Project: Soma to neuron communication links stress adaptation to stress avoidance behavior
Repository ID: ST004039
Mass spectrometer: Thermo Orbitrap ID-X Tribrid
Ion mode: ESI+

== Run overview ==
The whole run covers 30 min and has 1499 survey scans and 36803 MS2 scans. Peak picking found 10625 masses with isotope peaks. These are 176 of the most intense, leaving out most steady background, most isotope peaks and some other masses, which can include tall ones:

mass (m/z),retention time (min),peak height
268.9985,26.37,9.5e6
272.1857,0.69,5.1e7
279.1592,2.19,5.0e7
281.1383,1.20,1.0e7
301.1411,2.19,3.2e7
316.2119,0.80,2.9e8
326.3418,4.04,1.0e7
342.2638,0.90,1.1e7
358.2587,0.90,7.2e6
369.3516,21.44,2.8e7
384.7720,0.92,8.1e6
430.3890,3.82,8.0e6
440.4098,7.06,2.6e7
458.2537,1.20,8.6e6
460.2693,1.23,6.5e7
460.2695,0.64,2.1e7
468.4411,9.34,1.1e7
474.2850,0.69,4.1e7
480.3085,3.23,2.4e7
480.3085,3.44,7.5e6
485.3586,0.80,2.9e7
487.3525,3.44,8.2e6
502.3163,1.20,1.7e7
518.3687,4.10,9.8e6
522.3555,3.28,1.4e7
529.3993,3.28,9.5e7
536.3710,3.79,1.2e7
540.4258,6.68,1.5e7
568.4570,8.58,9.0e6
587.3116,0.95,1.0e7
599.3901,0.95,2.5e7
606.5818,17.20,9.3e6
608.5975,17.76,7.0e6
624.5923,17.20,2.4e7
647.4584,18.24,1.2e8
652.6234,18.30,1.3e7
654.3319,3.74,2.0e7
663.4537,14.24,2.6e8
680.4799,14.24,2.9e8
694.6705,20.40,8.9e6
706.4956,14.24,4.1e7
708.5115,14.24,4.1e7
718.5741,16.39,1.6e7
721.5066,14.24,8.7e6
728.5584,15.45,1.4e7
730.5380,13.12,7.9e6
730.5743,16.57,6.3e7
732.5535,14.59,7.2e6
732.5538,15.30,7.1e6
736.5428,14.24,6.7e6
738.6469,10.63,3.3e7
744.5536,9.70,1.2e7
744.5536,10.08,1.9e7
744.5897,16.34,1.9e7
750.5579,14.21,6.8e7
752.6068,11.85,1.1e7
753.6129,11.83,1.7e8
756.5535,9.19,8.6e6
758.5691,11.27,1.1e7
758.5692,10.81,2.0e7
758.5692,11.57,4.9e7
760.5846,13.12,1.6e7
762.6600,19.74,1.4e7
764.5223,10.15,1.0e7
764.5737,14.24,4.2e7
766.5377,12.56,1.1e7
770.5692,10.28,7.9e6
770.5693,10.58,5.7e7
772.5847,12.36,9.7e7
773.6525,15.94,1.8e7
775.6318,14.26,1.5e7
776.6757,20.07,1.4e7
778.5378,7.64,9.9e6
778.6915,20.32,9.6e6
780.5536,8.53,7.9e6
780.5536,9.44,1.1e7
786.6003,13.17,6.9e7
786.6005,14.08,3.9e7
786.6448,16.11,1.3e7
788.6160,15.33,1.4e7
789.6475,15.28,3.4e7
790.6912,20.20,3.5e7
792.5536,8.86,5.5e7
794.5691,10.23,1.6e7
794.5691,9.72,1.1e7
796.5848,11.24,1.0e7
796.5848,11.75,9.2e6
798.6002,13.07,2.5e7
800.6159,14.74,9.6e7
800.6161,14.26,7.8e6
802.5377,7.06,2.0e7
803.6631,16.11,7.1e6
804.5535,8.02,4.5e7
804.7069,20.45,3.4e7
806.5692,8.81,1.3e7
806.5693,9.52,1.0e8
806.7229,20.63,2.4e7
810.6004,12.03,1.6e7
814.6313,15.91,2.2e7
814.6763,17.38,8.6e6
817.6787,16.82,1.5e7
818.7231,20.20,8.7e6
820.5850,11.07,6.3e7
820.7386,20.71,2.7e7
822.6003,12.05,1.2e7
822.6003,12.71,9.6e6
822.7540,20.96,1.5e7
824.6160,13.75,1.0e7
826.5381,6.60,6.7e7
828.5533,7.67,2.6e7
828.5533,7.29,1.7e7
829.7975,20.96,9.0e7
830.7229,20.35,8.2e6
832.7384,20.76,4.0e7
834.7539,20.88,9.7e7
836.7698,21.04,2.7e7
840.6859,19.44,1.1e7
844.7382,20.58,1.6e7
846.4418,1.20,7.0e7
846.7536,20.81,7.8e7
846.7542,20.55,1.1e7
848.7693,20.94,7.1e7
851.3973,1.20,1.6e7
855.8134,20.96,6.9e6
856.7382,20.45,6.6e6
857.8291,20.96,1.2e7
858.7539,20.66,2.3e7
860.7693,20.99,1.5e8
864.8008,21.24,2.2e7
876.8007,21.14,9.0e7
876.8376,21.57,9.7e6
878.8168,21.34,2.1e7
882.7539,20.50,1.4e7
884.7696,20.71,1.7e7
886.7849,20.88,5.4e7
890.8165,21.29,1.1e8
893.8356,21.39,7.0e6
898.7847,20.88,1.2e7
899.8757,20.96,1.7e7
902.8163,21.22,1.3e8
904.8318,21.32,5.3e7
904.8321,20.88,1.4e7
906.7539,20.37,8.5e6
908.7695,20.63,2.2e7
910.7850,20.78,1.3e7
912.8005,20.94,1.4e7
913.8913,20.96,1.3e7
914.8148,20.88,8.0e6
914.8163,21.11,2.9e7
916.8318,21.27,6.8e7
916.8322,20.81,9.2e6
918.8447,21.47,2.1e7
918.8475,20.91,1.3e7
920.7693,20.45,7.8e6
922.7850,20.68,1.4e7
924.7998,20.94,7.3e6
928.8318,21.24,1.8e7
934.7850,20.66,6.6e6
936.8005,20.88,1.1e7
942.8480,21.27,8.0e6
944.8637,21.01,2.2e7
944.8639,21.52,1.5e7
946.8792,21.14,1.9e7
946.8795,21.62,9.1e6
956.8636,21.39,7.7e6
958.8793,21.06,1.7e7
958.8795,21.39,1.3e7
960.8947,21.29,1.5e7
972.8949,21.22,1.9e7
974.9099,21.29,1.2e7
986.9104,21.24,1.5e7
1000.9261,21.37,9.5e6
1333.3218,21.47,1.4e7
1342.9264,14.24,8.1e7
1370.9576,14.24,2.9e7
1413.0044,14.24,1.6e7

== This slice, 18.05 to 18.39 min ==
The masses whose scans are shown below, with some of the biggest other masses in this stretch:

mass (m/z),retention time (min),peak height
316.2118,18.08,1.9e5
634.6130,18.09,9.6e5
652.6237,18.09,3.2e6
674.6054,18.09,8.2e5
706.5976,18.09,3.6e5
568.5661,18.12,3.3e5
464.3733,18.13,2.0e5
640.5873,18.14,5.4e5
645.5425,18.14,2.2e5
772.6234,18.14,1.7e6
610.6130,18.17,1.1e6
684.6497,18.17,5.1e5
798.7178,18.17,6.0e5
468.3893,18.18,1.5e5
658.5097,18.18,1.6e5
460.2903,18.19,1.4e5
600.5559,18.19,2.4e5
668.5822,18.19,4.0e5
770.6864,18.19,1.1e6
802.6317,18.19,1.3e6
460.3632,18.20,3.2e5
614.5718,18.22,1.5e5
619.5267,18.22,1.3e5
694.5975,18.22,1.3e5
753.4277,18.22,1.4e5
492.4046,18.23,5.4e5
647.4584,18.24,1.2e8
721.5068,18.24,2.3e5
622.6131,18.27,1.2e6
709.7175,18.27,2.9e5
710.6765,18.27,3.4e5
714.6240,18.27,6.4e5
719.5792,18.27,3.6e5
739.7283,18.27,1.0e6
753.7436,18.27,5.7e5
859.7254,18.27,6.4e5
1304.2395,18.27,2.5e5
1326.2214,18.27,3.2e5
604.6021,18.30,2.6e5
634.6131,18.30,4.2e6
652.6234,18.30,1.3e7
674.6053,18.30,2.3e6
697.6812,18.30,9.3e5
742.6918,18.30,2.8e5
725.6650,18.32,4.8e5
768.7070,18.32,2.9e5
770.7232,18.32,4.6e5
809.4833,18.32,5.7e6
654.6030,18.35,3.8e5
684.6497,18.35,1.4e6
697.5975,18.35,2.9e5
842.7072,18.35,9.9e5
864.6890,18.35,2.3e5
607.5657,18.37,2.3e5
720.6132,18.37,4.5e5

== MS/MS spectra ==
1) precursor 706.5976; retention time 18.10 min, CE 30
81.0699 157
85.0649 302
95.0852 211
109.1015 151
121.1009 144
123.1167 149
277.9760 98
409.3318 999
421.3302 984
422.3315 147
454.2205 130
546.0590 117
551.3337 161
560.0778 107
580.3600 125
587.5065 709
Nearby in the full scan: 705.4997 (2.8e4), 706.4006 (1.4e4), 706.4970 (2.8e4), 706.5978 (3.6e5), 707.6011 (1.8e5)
Composition C43H80NO6+; not identified further. Confidence 0.99. Likely class: Glycerolipids.
Peaks: 81.0699: C6H9+; 85.0649: C5H9O+; 95.0852: C7H11+; 109.1015: C8H13+; 121.1009: C9H13+; 123.1167: C9H15+; 409.3318: C25H45O4+; 421.3302: C26H45O4+; 587.5065: C41H65NO+•

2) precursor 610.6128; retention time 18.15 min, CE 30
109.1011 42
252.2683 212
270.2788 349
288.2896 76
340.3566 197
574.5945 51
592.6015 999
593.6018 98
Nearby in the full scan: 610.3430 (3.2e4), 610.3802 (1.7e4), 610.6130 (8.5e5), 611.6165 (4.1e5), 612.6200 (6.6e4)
C39H80NO3+; most likely C39H79NO3 as [M+H]+. No structure assigned. Confidence 0.99.
Peaks: 109.1011: C8H13+; 252.2683: C17H34N+; 270.2788: C17H36NO+; 288.2896: C17H38NO2+; 340.3566: C22H46NO+; 592.6015: C39H78NO2+

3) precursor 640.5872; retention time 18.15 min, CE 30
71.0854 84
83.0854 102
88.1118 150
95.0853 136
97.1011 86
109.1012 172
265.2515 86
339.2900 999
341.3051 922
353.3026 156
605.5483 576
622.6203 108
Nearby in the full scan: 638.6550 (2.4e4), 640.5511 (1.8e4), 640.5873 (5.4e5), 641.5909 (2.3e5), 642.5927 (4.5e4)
Composition C39H78NO5+; not identified further. Confidence 1.00. Likely class: Glycerolipids.
Peaks: 71.0854: C5H11+; 83.0854: C6H11+; 95.0853: C7H11+; 97.1011: C7H13+; 109.1012: C8H13+; 265.2515: C18H33O+; 341.3051: C21H41O3+; 605.5483: C39H73O4+

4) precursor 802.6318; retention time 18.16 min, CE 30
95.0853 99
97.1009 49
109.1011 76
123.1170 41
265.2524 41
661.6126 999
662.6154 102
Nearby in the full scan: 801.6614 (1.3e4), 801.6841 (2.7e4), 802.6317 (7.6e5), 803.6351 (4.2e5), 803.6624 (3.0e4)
phosphatidylethanolamine; PE 40:1; C45H88NO8P; [M+H]+.
Peaks: 95.0853: C7H11+; 97.1009: C7H13+; 109.1011: C8H13+; 123.1170: C9H15+; 265.2524: C18H33O+; 661.6126: C43H81O4+

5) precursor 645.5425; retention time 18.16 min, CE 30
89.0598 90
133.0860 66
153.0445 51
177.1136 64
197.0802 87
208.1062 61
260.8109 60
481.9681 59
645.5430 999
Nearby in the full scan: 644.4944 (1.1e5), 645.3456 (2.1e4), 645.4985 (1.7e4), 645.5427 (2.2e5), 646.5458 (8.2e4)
Tentative composition C39H74NaO5+.
Peaks: 197.0802: C10H13O4+; 645.5430: C39H74NaO5+ (precursor)

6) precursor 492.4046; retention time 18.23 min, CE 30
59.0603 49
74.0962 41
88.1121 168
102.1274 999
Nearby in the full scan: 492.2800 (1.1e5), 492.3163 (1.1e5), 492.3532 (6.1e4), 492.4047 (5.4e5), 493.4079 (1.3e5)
Tentative composition C30H54NO4+. Confidence 0.65.
Peaks: 74.0962: C4H12N+; 88.1121: C5H14N+; 102.1274: C6H16N+

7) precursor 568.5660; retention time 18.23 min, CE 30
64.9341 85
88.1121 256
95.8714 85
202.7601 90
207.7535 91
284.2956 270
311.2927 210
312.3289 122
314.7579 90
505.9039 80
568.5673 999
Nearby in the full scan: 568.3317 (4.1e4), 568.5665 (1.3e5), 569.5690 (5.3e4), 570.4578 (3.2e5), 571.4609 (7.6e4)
Tentative composition C36H74NO3+.

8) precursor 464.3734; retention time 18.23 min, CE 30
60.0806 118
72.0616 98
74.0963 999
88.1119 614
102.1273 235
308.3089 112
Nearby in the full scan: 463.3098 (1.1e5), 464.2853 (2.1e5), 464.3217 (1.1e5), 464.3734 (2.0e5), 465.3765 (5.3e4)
Composition C28H50NO4+; not identified further. Confidence 0.94.
Peaks: 60.0806: C3H10N+; 74.0963: C4H12N+; 88.1119: C5H14N+; 102.1273: C6H16N+

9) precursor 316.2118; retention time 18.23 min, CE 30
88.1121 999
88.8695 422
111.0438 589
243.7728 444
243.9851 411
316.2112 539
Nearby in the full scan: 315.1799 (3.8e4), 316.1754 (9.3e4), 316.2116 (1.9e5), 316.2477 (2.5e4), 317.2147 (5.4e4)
Tentative composition C16H30NO5+. This scan alone may not settle the call. Confidence 0.83.
Peaks: 88.1121: C5H14N+; 111.0438: C6H7O2+; 316.2112: C16H30NO5+ (precursor)

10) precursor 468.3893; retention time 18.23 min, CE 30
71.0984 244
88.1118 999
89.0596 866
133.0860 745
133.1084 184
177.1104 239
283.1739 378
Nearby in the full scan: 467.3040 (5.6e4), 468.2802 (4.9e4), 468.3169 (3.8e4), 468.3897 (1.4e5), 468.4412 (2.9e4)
Tentative composition C24H54NO7+. Confidence 0.77. Likely class: Organooxygen compounds. The spectrum may be mixed.
Peaks: 283.1739: C12H27O7+

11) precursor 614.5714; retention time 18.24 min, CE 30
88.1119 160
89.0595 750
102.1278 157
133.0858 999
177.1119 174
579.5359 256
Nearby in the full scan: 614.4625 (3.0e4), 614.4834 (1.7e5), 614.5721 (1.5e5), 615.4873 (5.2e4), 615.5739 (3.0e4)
Tentative composition C37H76NO5+. The spectrum may be mixed.

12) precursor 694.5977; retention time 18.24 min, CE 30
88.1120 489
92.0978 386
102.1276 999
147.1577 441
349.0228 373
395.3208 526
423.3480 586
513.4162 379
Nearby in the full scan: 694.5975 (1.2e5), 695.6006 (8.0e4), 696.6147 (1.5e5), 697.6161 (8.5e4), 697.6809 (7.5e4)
Composition C42H80NO6+; not identified further. This scan alone may not settle the call.

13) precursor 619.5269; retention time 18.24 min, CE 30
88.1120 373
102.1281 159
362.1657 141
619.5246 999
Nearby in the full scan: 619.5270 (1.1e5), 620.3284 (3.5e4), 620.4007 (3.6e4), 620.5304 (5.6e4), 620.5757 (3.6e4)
Composition C37H72NaO5+; not identified further. Another ion of the same compound would help confirm this.

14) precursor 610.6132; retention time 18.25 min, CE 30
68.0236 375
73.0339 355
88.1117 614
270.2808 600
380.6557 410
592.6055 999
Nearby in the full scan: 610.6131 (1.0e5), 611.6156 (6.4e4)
Composition C39H80NO3+; not identified further. This scan alone may not settle the call.

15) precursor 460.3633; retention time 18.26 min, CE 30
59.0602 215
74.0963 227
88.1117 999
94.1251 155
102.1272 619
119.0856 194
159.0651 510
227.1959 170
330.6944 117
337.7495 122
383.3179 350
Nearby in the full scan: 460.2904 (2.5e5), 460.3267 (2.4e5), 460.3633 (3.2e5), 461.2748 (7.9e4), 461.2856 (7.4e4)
Tentative composition C25H50NO6+. Confidence 0.80. The spectrum may be mixed.
Peaks: 119.0856: C9H11+; 159.0651: C7H11O4+

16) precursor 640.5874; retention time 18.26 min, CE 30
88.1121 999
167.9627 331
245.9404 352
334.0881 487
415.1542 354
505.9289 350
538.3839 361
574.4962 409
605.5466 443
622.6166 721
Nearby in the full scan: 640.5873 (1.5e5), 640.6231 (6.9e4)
Tentative composition C39H78NO5+. Some main peaks are unassigned, so the spectrum may be mixed.

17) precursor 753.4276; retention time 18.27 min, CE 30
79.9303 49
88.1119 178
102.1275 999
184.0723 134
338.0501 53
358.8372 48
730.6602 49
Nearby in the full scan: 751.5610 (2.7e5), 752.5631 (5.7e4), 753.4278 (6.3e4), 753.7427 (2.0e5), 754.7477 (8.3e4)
By mass alone: 102.1275 C6H16N+, 88.1119 C5H14N+. Formula: undetermined. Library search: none. The spectrum may be mixed.

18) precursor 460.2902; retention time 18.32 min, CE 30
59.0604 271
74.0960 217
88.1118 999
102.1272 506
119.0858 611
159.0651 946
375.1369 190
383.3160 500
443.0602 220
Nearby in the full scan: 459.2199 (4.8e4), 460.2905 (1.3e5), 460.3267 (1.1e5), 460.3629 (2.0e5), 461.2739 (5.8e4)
Formula candidates: C23H42NO8+, score 0.74. Under C23H42NO8+: peaks explained: 159.0651 C7H11O4+, 119.0858 C9H11+. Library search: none. The spectrum may be mixed.

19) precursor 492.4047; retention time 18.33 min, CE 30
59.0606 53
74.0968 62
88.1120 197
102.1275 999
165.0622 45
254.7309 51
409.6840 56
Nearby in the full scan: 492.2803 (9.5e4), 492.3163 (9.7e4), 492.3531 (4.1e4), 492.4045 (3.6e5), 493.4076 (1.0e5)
Tentative composition C30H54NO4+. Confidence 0.80.

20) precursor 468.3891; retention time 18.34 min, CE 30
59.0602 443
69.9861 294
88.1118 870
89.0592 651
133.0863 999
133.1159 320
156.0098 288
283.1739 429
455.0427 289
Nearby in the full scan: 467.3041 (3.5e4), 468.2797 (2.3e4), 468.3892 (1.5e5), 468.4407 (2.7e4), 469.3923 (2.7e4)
Tentative composition C24H54NO7+. Confidence 0.55.
Peaks: 283.1739: C12H27O7+

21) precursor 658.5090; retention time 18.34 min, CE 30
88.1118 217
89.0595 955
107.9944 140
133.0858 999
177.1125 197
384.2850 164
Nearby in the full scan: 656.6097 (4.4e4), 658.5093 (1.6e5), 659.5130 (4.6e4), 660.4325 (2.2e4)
Composition C33H72NO11+; not identified further. Confidence 0.97. Likely class: Organooxygen compounds.
Peaks: 89.0595: C4H9O2+; 133.0858: C6H13O3+; 177.1125: C8H17O4+

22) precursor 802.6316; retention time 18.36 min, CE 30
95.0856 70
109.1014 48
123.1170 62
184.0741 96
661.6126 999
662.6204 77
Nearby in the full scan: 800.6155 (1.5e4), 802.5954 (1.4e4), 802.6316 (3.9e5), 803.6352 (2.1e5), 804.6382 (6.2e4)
Composition C45H89NO8P+; not identified further. Confidence 1.00. Likely class: Glycerophospholipids.
Peaks: 95.0856: C7H11+; 109.1014: C8H13+; 123.1170: C9H15+; 661.6126: C43H81O4+; 662.6204: C39H85NO4P+

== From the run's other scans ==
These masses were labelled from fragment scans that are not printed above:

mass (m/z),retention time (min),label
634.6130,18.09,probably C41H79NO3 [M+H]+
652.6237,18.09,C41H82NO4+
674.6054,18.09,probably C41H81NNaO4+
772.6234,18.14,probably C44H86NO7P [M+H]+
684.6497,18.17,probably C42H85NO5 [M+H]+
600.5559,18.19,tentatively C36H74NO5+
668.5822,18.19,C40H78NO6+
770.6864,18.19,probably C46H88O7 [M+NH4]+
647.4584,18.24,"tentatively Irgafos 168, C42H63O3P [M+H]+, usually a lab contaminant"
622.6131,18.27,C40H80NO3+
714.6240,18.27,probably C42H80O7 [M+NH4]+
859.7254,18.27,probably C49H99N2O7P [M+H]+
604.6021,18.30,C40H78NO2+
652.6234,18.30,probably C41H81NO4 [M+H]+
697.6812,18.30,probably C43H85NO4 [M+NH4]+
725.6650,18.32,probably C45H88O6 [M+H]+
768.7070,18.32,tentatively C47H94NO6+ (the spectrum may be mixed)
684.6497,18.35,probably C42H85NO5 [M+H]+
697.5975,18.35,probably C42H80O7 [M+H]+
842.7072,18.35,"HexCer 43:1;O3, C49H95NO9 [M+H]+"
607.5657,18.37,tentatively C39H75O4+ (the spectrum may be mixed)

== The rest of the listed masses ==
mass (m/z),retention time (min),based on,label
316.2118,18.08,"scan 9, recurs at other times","tentatively C16H30NO5+ (perhaps background, or a peak's tail)"
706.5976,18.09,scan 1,C43H80NO6+
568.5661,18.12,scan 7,tentatively C36H74NO3+
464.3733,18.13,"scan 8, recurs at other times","C28H50NO4+ (perhaps background, or a peak's tail)"
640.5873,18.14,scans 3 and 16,C39H78NO5+
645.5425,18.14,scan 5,tentatively C39H74NaO5+
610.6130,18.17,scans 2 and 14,probably C39H79NO3 [M+H]+
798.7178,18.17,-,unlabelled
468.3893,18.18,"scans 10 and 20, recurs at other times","tentatively C24H54NO7+ (the spectrum may be mixed) (perhaps background, or a peak's tail)"
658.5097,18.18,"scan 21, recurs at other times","C33H72NO11+ (perhaps background, or a peak's tail)"
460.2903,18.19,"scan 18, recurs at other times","unlabelled (perhaps background, or a peak's tail)"
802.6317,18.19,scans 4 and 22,"PE 40:1, C45H88NO8P [M+H]+"
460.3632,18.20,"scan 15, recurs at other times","tentatively C25H50NO6+ (the spectrum may be mixed) (perhaps background, or a peak's tail)"
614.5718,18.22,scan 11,tentatively C37H76NO5+ (the spectrum may be mixed)
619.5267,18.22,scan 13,probably C37H72NaO5+
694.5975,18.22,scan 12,probably C42H80NO6+
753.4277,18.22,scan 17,unlabelled
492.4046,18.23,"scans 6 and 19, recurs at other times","tentatively C30H54NO4+ (perhaps background, or a peak's tail)"
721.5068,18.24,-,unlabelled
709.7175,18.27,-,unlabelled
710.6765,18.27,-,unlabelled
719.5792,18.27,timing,probably [M+Na]+ of the molecule that gives 714.6240 (C42H80O7)
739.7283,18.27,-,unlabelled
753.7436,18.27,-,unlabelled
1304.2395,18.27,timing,probably [2M+H]+ of the molecule that gives 652.6234 (C41H81NO4)
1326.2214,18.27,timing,probably [2M+Na]+ of the molecule that gives 652.6234 (C41H81NO4)
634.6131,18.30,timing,probably [M+H-H2O]+ of the molecule that gives 652.6234 (C41H81NO4)
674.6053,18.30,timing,probably [M+Na]+ of the molecule that gives 652.6234 (C41H81NO4)
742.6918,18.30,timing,probably [M+NH4]+ of the molecule that gives 725.6650 (C45H88O6)
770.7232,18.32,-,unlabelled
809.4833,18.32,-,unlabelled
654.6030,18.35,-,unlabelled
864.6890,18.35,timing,probably [M+Na]+ of the molecule that gives 842.7072 (HexCer 43:1;O3)
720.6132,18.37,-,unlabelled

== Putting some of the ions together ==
- At 18.27 min, 2 masses probably come from one molecule, C42H80O7: 714.6240 [M+NH4]+ and 719.5792 [M+Na]+.
- At 18.30 min, 5 masses probably come from one molecule, C41H81NO4: 652.6234 [M+H]+, 674.6053 [M+Na]+, 634.6131 [M+H-H2O]+, 1304.2395 [2M+H]+ and 1326.2214 [2M+Na]+.
- At 18.32 min, 2 masses probably come from one molecule, C45H88O6: 725.6650 [M+H]+ and 742.6918 [M+NH4]+.
- At 18.35 min, 2 masses probably come from one molecule, HexCer 43:1;O3 (C49H95NO9): 842.7072 [M+H]+ and 864.6890 [M+Na]+.